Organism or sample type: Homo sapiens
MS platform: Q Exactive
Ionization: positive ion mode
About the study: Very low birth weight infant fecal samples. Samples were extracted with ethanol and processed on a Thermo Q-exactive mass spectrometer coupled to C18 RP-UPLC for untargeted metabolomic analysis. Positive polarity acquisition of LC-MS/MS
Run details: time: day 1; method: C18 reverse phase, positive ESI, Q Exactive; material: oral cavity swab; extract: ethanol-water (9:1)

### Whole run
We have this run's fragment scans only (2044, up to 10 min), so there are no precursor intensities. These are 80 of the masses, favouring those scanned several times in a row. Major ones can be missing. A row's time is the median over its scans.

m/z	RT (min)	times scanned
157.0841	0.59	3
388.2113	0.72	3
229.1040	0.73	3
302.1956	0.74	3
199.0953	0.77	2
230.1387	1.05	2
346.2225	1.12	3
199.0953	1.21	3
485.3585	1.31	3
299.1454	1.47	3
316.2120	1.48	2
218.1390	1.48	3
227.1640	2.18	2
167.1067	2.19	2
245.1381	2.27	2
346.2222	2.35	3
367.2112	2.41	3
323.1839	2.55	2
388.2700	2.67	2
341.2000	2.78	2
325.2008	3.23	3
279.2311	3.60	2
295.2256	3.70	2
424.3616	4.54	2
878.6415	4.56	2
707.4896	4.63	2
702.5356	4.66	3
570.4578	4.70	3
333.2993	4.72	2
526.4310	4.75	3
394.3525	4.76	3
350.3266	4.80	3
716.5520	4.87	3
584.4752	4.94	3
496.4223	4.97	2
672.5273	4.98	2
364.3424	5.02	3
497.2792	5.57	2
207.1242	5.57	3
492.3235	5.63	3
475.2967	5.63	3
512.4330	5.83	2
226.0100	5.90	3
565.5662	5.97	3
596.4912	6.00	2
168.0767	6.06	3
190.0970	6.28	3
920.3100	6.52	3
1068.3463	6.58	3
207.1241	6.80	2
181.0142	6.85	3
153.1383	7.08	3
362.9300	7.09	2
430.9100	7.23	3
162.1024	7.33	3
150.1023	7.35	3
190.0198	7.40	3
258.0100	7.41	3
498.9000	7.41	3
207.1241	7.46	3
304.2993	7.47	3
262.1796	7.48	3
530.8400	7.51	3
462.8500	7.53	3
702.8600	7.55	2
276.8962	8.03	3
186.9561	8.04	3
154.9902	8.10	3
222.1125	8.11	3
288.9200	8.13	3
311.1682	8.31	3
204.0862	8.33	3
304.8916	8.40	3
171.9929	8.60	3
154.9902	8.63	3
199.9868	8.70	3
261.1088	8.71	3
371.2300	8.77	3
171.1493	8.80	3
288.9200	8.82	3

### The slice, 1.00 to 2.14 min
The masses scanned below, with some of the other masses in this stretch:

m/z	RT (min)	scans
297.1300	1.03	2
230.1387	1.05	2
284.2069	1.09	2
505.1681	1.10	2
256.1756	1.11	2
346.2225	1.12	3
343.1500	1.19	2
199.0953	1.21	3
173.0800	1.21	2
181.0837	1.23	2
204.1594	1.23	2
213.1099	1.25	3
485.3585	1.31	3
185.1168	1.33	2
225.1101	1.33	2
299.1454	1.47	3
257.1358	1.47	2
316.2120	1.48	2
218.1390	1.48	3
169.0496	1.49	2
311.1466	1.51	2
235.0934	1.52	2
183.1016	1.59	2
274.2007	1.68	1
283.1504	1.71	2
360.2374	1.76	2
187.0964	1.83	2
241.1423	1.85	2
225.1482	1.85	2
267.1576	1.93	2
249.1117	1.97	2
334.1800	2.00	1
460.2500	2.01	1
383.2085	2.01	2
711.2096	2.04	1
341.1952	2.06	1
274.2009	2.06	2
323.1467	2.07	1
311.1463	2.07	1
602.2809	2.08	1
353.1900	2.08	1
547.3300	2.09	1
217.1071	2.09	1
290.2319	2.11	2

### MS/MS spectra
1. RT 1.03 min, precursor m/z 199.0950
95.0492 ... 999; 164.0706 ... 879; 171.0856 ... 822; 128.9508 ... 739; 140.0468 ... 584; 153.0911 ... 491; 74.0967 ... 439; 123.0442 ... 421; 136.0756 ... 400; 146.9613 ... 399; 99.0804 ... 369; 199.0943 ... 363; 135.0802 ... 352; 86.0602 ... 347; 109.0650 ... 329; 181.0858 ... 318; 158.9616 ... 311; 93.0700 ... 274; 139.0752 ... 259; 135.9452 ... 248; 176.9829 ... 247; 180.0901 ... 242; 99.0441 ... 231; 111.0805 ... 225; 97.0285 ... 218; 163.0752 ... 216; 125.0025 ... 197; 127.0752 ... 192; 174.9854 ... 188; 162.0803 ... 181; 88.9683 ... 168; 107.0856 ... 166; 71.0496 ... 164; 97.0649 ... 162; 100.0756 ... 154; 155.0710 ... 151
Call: Likely formula C10H14O4 ([M+H]+, ion C10H15O4+).

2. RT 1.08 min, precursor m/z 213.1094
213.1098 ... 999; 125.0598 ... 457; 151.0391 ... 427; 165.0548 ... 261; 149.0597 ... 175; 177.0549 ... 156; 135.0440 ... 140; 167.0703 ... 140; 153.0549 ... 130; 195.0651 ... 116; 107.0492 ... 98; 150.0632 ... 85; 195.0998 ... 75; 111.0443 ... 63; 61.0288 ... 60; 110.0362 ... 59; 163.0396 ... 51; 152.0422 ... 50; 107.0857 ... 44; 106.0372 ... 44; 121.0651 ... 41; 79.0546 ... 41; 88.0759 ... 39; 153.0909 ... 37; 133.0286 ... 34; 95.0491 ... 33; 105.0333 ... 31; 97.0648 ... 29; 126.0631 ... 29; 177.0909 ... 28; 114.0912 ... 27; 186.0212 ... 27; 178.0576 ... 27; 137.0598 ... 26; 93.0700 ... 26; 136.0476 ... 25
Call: Best ion formula, uncertain: C9H18NaO4+. This spectrum alone may not be enough to confirm it.

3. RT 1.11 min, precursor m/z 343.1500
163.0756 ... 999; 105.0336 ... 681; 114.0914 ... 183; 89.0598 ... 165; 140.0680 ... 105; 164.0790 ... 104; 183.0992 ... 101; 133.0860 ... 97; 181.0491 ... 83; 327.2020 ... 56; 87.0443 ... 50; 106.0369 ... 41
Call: Fragments with one fitting formula: 89.0598 C4H9O2+, 87.0443 C4H7O2+. Commonly read as 89.0598 (polyethylene glycol unit), though other structures fit. Ranked ion formulas (unconfirmed): C15H23N2O7+, score 0.33. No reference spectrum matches.

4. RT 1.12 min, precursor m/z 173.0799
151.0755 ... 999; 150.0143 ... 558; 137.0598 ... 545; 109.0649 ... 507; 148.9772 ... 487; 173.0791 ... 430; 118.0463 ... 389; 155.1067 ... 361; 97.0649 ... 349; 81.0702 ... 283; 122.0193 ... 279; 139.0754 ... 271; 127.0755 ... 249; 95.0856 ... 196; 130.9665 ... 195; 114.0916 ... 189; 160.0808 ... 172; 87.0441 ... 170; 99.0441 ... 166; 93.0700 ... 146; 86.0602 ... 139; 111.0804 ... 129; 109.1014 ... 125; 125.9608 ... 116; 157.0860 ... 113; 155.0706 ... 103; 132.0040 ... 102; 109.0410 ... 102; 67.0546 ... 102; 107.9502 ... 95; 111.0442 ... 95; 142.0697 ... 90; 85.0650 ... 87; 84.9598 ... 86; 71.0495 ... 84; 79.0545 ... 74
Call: Ion formula C8H13O4+; adduct and structure open. A better scan would help confirm this. Much of the strong signal is not assigned to this ion.

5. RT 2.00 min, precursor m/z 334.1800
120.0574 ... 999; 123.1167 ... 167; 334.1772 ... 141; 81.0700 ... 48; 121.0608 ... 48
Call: Likely formula C16H28ClNO4 ([M+H]+, ion C16H29ClNO4+).
Chance of each structure for C16H28ClNO4 [M+H]+:
- CC1(C)CC(OC(=O)CCCC(=O)O)CC(C)(C)N1CCCl (in silico) 0.14
- none of these 0.86
Assigned peaks:
- 81.0700: C6H9+
- 120.0574: C5H11ClN+
- 123.1167: C9H15+
- 334.1772: C16H29ClNO4+ precursor

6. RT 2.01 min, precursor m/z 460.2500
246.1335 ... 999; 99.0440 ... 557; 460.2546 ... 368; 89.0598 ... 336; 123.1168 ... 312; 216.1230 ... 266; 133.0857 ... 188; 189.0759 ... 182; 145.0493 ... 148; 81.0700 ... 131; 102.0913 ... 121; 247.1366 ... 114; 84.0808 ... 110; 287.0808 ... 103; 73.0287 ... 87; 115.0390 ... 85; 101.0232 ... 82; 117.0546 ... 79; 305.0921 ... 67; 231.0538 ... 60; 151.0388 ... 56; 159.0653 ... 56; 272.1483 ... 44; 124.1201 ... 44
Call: Fragments with one fitting formula: 123.1168 C9H15+, 117.0546 C5H9O3+, 115.0390 C5H7O3+, 101.0232 C4H5O3+, 89.0598 C4H9O2+, 84.0808 C5H10N+, 81.0700 C6H9+, 73.0287 C3H5O2+. Commonly read as 89.0598 (polyethylene glycol unit), though other structures fit. Formula: undetermined. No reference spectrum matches.

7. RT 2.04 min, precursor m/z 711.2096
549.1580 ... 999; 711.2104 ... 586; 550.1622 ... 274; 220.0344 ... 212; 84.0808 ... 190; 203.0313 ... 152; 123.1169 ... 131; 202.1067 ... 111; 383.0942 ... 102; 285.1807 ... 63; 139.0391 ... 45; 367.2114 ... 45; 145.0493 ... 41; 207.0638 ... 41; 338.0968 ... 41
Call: Mass differences fit C6H10O5 to 549.1580. Fragments with one fitting formula: 123.1169 C9H15+, 84.0808 C5H10N+. Commonly read as 84.0808 (lysine or pipecolate immonium), though other structures fit. Formula: undetermined. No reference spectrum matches.

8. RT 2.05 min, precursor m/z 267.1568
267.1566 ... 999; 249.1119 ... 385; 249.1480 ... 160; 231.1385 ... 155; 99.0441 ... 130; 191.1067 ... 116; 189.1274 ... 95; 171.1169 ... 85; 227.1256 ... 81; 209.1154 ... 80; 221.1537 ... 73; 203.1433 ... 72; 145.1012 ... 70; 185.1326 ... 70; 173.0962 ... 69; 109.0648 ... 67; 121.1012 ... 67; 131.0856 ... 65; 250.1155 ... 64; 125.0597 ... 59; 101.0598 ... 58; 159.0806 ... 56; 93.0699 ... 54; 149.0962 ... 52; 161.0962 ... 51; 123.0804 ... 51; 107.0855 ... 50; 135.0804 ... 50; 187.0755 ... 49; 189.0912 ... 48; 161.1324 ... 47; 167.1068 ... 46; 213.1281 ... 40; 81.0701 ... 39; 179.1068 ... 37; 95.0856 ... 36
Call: Best ion formula, uncertain: C13H24NaO4+. A better scan would help confirm this.

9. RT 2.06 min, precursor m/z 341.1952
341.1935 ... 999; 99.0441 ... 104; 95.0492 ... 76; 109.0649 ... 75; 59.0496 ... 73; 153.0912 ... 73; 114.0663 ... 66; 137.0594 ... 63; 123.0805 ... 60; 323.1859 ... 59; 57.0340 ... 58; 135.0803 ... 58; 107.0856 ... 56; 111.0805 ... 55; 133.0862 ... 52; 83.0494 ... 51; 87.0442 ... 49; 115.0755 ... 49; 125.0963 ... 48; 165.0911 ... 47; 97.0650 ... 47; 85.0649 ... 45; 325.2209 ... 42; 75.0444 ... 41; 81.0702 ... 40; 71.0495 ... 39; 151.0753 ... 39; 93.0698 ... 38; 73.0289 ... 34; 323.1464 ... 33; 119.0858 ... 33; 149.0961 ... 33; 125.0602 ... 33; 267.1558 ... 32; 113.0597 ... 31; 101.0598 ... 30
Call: Ion formula C18H29O6+; adduct and structure open. A better scan would help confirm this.
Assigned peaks:
- 57.0340: C3H5O+
- 59.0496: C3H7O+
- 71.0495: C4H7O+
- 73.0289: C3H5O2+
- 75.0444: C3H7O2+
- 81.0702: C6H9+
- 83.0494: C5H7O+
- 85.0649: C5H9O+
- 87.0442: C4H7O2+
- 93.0698: C7H9+
- 95.0492: C6H7O+
- 97.0650: C6H9O+
- 99.0441: C5H7O2+
- 101.0598: C5H9O2+
- 107.0856: C8H11+
- 109.0649: C7H9O+
- 111.0805: C7H11O+
- 113.0597: C6H9O2+
- 115.0755: C6H11O2+
- 119.0858: C9H11+
- 123.0805: C8H11O+
- 125.0602: C7H9O2+
- 125.0963: C8H13O+
- 133.0862: C6H13O3+
- 135.0803: C9H11O+
- 137.0594: C8H9O2+
- 149.0961: C10H13O+
- 151.0753: C9H11O2+
- 153.0912: C9H13O2+
- 165.0911: C10H13O2+
- 323.1859: C18H27O5+ (H2O lost)
- 341.1935: C18H29O6+ precursor

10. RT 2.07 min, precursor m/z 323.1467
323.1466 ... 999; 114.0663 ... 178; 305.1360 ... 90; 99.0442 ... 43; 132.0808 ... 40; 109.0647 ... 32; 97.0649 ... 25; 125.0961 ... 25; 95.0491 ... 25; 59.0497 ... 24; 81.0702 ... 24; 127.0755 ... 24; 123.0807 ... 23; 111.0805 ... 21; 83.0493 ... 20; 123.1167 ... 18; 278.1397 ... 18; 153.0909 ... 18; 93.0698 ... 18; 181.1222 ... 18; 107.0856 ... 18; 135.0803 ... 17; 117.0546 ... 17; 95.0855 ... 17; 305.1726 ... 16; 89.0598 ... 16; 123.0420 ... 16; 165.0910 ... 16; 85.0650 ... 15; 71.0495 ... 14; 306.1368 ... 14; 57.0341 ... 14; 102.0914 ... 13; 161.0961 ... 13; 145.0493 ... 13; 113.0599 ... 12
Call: Best ion formula, uncertain: C15H24NaO6+. A better scan would help confirm this.
Assigned peaks:
- 57.0341: C3H5O+
- 59.0497: C3H7O+
- 71.0495: C4H7O+
- 81.0702: C6H9+
- 83.0493: C5H7O+
- 85.0650: C5H9O+
- 89.0598: C4H9O2+
- 93.0698: C7H9+
- 95.0491: C6H7O+
- 95.0855: C7H11+
- 97.0649: C6H9O+
- 99.0442: C5H7O2+
- 107.0856: C8H11+
- 109.0647: C7H9O+
- 111.0805: C7H11O+
- 113.0599: C6H9O2+
- 117.0546: C5H9O3+
- 123.0420: C5H8NaO2+
- 123.0807: C8H11O+
- 123.1167: C9H15+
- 125.0961: C8H13O+
- 127.0755: C7H11O2+
- 135.0803: C9H11O+
- 145.0493: C6H9O4+
- 153.0909: C9H13O2+
- 161.0961: C11H13O+
- 165.0910: C10H13O2+
- 181.1222: C11H17O2+
- 305.1360: C15H22NaO5+ (H2O lost)
- 323.1466: C15H24NaO6+ precursor

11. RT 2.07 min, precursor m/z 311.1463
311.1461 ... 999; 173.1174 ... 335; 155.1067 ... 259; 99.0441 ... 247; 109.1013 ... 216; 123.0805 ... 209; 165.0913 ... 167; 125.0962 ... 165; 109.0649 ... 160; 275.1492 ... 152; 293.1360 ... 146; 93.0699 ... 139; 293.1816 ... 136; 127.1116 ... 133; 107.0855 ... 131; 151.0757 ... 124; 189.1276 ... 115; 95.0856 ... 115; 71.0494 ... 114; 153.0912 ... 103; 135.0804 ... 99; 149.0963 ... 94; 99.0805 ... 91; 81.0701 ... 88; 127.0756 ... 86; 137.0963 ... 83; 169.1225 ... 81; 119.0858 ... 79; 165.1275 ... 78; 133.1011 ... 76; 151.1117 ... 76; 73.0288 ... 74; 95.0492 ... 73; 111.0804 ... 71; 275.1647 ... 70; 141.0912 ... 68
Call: Best ion formula, uncertain: C14H24NaO6+.
Assigned peaks:
- 71.0494: C4H7O+
- 73.0288: C3H5O2+
- 81.0701: C6H9+
- 93.0699: C7H9+
- 95.0492: C6H7O+
- 95.0856: C7H11+
- 99.0441: C5H7O2+
- 99.0805: C6H11O+
- 107.0855: C8H11+
- 109.0649: C7H9O+
- 109.1013: C8H13+
- 111.0804: C7H11O+
- 119.0858: C9H11+
- 123.0805: C8H11O+
- 125.0962: C8H13O+
- 127.0756: C7H11O2+
- 127.1116: C8H15O+
- 133.1011: C10H13+
- 135.0804: C9H11O+
- 137.0963: C9H13O+
- 141.0912: C8H13O2+
- 149.0963: C10H13O+
- 151.0757: C9H11O2+
- 151.1117: C10H15O+
- 153.0912: C9H13O2+
- 155.1067: C9H15O2+
- 165.0913: C10H13O2+
- 165.1275: C11H17O+
- 169.1225: C10H17O2+
- 173.1174: C9H17O3+
- 189.1276: C13H17O+
- 275.1492: C13H23O6+ (CHNa lost)
- 293.1360: C14H22NaO5+ (H2O lost)
- 311.1461: C14H24NaO6+ precursor

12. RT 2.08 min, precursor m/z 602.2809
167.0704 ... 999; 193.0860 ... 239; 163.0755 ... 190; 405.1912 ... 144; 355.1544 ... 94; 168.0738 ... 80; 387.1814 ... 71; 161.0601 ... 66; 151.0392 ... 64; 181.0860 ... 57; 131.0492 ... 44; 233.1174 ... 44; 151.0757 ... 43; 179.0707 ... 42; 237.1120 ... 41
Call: Tentatively COc1cc(CC(CO)C(COC2OC(CO)C(O)C(O)C2O)Cc2cc(OC)c(O)c(OC)c2)cc(OC)c1O or a related isomer (C28H40O13, [M+NH4]+). Class: Lignan glycosides.
Chance of each structure for C28H40O13 [M+NH4]+:
- COc1cc(CC(CO)C(COC2OC(CO)C(O)C(O)C2O)Cc2cc(OC)c(O)c(OC)c2)cc(OC)c1O 0.23
- COCC(Cc1cc(OC)c(O)c(OC)c1)C(COC1OC(CO)C(O)C(O)C1O)Cc1cc(O)c(O)c(OC)c1 0.04
- COc1cc(CC(CO)C(CO)Cc2cc(OC)c(OC3OC(CO)C(O)C(O)C3O)c(OC)c2)cc(OC)c1O 0.03
- none of these 0.70
Assigned peaks:
- 131.0492: C9H7O+
- 151.0392: C8H7O3+
- 151.0757: C9H11O2+
- 161.0601: C10H9O2+
- 163.0755: C10H11O2+
- 167.0704: C9H11O3+
- 179.0707: C10H11O3+
- 181.0860: C10H13O3+
- 193.0860: C11H13O3+
- 233.1174: C14H17O3+
- 237.1120: C13H17O4+
- 405.1912: C22H29O7+

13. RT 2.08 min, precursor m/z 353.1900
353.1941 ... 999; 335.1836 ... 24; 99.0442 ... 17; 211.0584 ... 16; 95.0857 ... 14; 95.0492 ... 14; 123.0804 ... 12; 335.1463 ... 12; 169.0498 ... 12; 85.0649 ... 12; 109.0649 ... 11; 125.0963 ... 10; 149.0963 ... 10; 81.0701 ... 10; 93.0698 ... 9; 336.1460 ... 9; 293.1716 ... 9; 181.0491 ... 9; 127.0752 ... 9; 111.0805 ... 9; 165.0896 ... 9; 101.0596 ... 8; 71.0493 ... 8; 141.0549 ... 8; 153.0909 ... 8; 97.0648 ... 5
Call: Best ion formula, uncertain: C17H30NaO6+.
Assigned peaks:
- 71.0493: C4H7O+
- 81.0701: C6H9+
- 85.0649: C5H9O+
- 93.0698: C7H9+
- 95.0492: C6H7O+
- 95.0857: C7H11+
- 97.0648: C6H9O+
- 99.0442: C5H7O2+
- 101.0596: C5H9O2+
- 109.0649: C7H9O+
- 111.0805: C7H11O+
- 123.0804: C8H11O+
- 125.0963: C8H13O+
- 127.0752: C7H11O2+
- 141.0549: C7H9O3+
- 149.0963: C10H13O+
- 153.0909: C9H13O2+
- 165.0896: C8H14NaO2+
- 169.0498: C8H9O4+
- 181.0491: C9H9O4+
- 211.0584: C8H12NaO5+
- 293.1716: C15H26NaO4+ (C2H4O2 lost)
- 335.1836: C17H28NaO5+ (H2O lost)
- 353.1941: C17H30NaO6+ precursor

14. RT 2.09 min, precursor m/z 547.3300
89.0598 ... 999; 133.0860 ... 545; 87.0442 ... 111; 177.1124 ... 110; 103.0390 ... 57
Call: [M+H]+ of C24H50O13, probably dodecaethylene glycol, OCCOCCOCCOCCOCCOCCOCCOCCOCCOCCOCCOCCO. Class: Organooxygen compounds.
Chance of each structure for C24H50O13 [M+H]+:
- dodecaethylene glycol, OCCOCCOCCOCCOCCOCCOCCOCCOCCOCCOCCOCCO 0.83
- none of these 0.17
Assigned peaks:
- 87.0442: C4H7O2+
- 89.0598: C4H9O2+
- 103.0390: C4H7O3+
- 133.0860: C6H13O3+
- 177.1124: C8H17O4+

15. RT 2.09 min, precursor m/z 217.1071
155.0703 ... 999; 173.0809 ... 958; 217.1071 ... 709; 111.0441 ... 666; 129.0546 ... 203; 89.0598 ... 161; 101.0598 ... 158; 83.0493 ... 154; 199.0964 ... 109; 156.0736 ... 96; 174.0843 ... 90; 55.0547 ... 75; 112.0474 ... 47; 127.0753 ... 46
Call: Tentatively Lactone G (AA-DEG), O=C1CCCCC(=O)OCCOCCO1 (C10H16O5, [M+H]+).
Chance of each structure for C10H16O5 [M+H]+:
- Lactone G (AA-DEG), O=C1CCCCC(=O)OCCOCCO1 0.63
- none of these 0.37
Assigned peaks:
- 55.0547: C4H7+
- 83.0493: C5H7O+
- 89.0598: C4H9O2+
- 101.0598: C5H9O2+
- 111.0441: C6H7O2+
- 127.0753: C7H11O2+ (C3H6O3 lost)
- 129.0546: C6H9O3+ (C4H8O2 lost)
- 155.0703: C8H11O3+ (C2H6O2 lost)
- 173.0809: C8H13O4+ (C2H4O lost)
- 199.0964: C10H15O4+ (H2O lost)
- 217.1071: C10H17O5+ precursor

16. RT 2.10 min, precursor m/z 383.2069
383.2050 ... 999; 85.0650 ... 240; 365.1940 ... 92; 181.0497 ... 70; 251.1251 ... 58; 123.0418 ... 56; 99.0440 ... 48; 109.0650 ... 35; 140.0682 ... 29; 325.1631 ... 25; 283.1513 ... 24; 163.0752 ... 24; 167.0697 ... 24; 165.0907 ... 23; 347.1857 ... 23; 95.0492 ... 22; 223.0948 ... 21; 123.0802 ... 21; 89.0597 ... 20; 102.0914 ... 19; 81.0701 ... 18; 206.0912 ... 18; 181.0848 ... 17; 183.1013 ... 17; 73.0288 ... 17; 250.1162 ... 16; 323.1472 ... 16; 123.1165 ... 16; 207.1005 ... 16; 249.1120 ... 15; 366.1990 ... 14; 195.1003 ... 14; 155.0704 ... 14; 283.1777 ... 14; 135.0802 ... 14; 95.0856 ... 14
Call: Fragments with one fitting formula: 123.1165 C9H15+, 95.0856 C7H11+, 89.0597 C4H9O2+, 81.0701 C6H9+, 73.0288 C3H5O2+. Formula: undetermined. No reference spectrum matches.

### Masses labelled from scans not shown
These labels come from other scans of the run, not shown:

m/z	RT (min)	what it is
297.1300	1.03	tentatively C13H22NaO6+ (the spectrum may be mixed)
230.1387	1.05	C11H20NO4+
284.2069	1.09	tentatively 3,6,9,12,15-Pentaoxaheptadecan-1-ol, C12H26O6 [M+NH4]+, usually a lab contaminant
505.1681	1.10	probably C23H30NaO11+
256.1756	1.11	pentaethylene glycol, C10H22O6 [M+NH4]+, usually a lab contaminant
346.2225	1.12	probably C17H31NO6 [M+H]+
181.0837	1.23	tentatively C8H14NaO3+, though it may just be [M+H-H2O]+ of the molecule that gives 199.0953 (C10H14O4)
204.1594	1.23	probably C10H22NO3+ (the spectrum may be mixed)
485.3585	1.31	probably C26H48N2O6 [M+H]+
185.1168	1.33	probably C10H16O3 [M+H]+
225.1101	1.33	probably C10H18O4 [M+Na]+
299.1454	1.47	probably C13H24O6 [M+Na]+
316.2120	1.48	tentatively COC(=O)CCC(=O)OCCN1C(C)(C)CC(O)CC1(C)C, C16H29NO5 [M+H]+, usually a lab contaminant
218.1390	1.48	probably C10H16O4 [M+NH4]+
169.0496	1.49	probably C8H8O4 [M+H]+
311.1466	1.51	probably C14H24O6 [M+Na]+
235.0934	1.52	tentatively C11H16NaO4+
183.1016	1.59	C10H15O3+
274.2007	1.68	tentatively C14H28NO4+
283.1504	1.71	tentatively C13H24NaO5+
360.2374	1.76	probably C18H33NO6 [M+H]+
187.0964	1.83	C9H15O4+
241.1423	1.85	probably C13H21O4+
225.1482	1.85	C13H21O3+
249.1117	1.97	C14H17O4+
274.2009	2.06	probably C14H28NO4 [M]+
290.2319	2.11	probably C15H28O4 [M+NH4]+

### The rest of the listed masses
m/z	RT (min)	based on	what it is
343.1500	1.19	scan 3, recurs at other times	not assigned (perhaps background, or a peak's tail)
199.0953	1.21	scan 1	probably C10H14O4 [M+H]+
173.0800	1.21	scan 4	probably C8H13O4+ (the spectrum may be mixed)
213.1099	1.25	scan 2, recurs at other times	tentatively C9H18NaO4+ (perhaps background, or a peak's tail)
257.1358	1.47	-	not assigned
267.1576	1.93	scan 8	tentatively C13H24NaO4+
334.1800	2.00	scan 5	probably C16H28ClNO4 [M+H]+
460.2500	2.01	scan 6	not assigned
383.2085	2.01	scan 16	not assigned
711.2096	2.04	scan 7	not assigned
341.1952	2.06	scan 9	probably C18H29O6+
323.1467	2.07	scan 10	tentatively C15H24NaO6+
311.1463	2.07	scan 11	tentatively C14H24NaO6+
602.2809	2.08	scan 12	tentatively COc1cc(CC(CO)C(COC2OC(CO)C(O)C(O)C2O)Cc2cc(OC)c(O)c(OC)c2)cc(OC)c1O or an isomer, C28H40O13 [M+NH4]+
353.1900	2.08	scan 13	tentatively C17H30NaO6+
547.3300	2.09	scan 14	likely dodecaethylene glycol, C24H50O13 [M+H]+, usually a lab contaminant
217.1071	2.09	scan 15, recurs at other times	tentatively Lactone G (AA-DEG), C10H16O5 [M+H]+, usually a lab contaminant (perhaps background, or a peak's tail)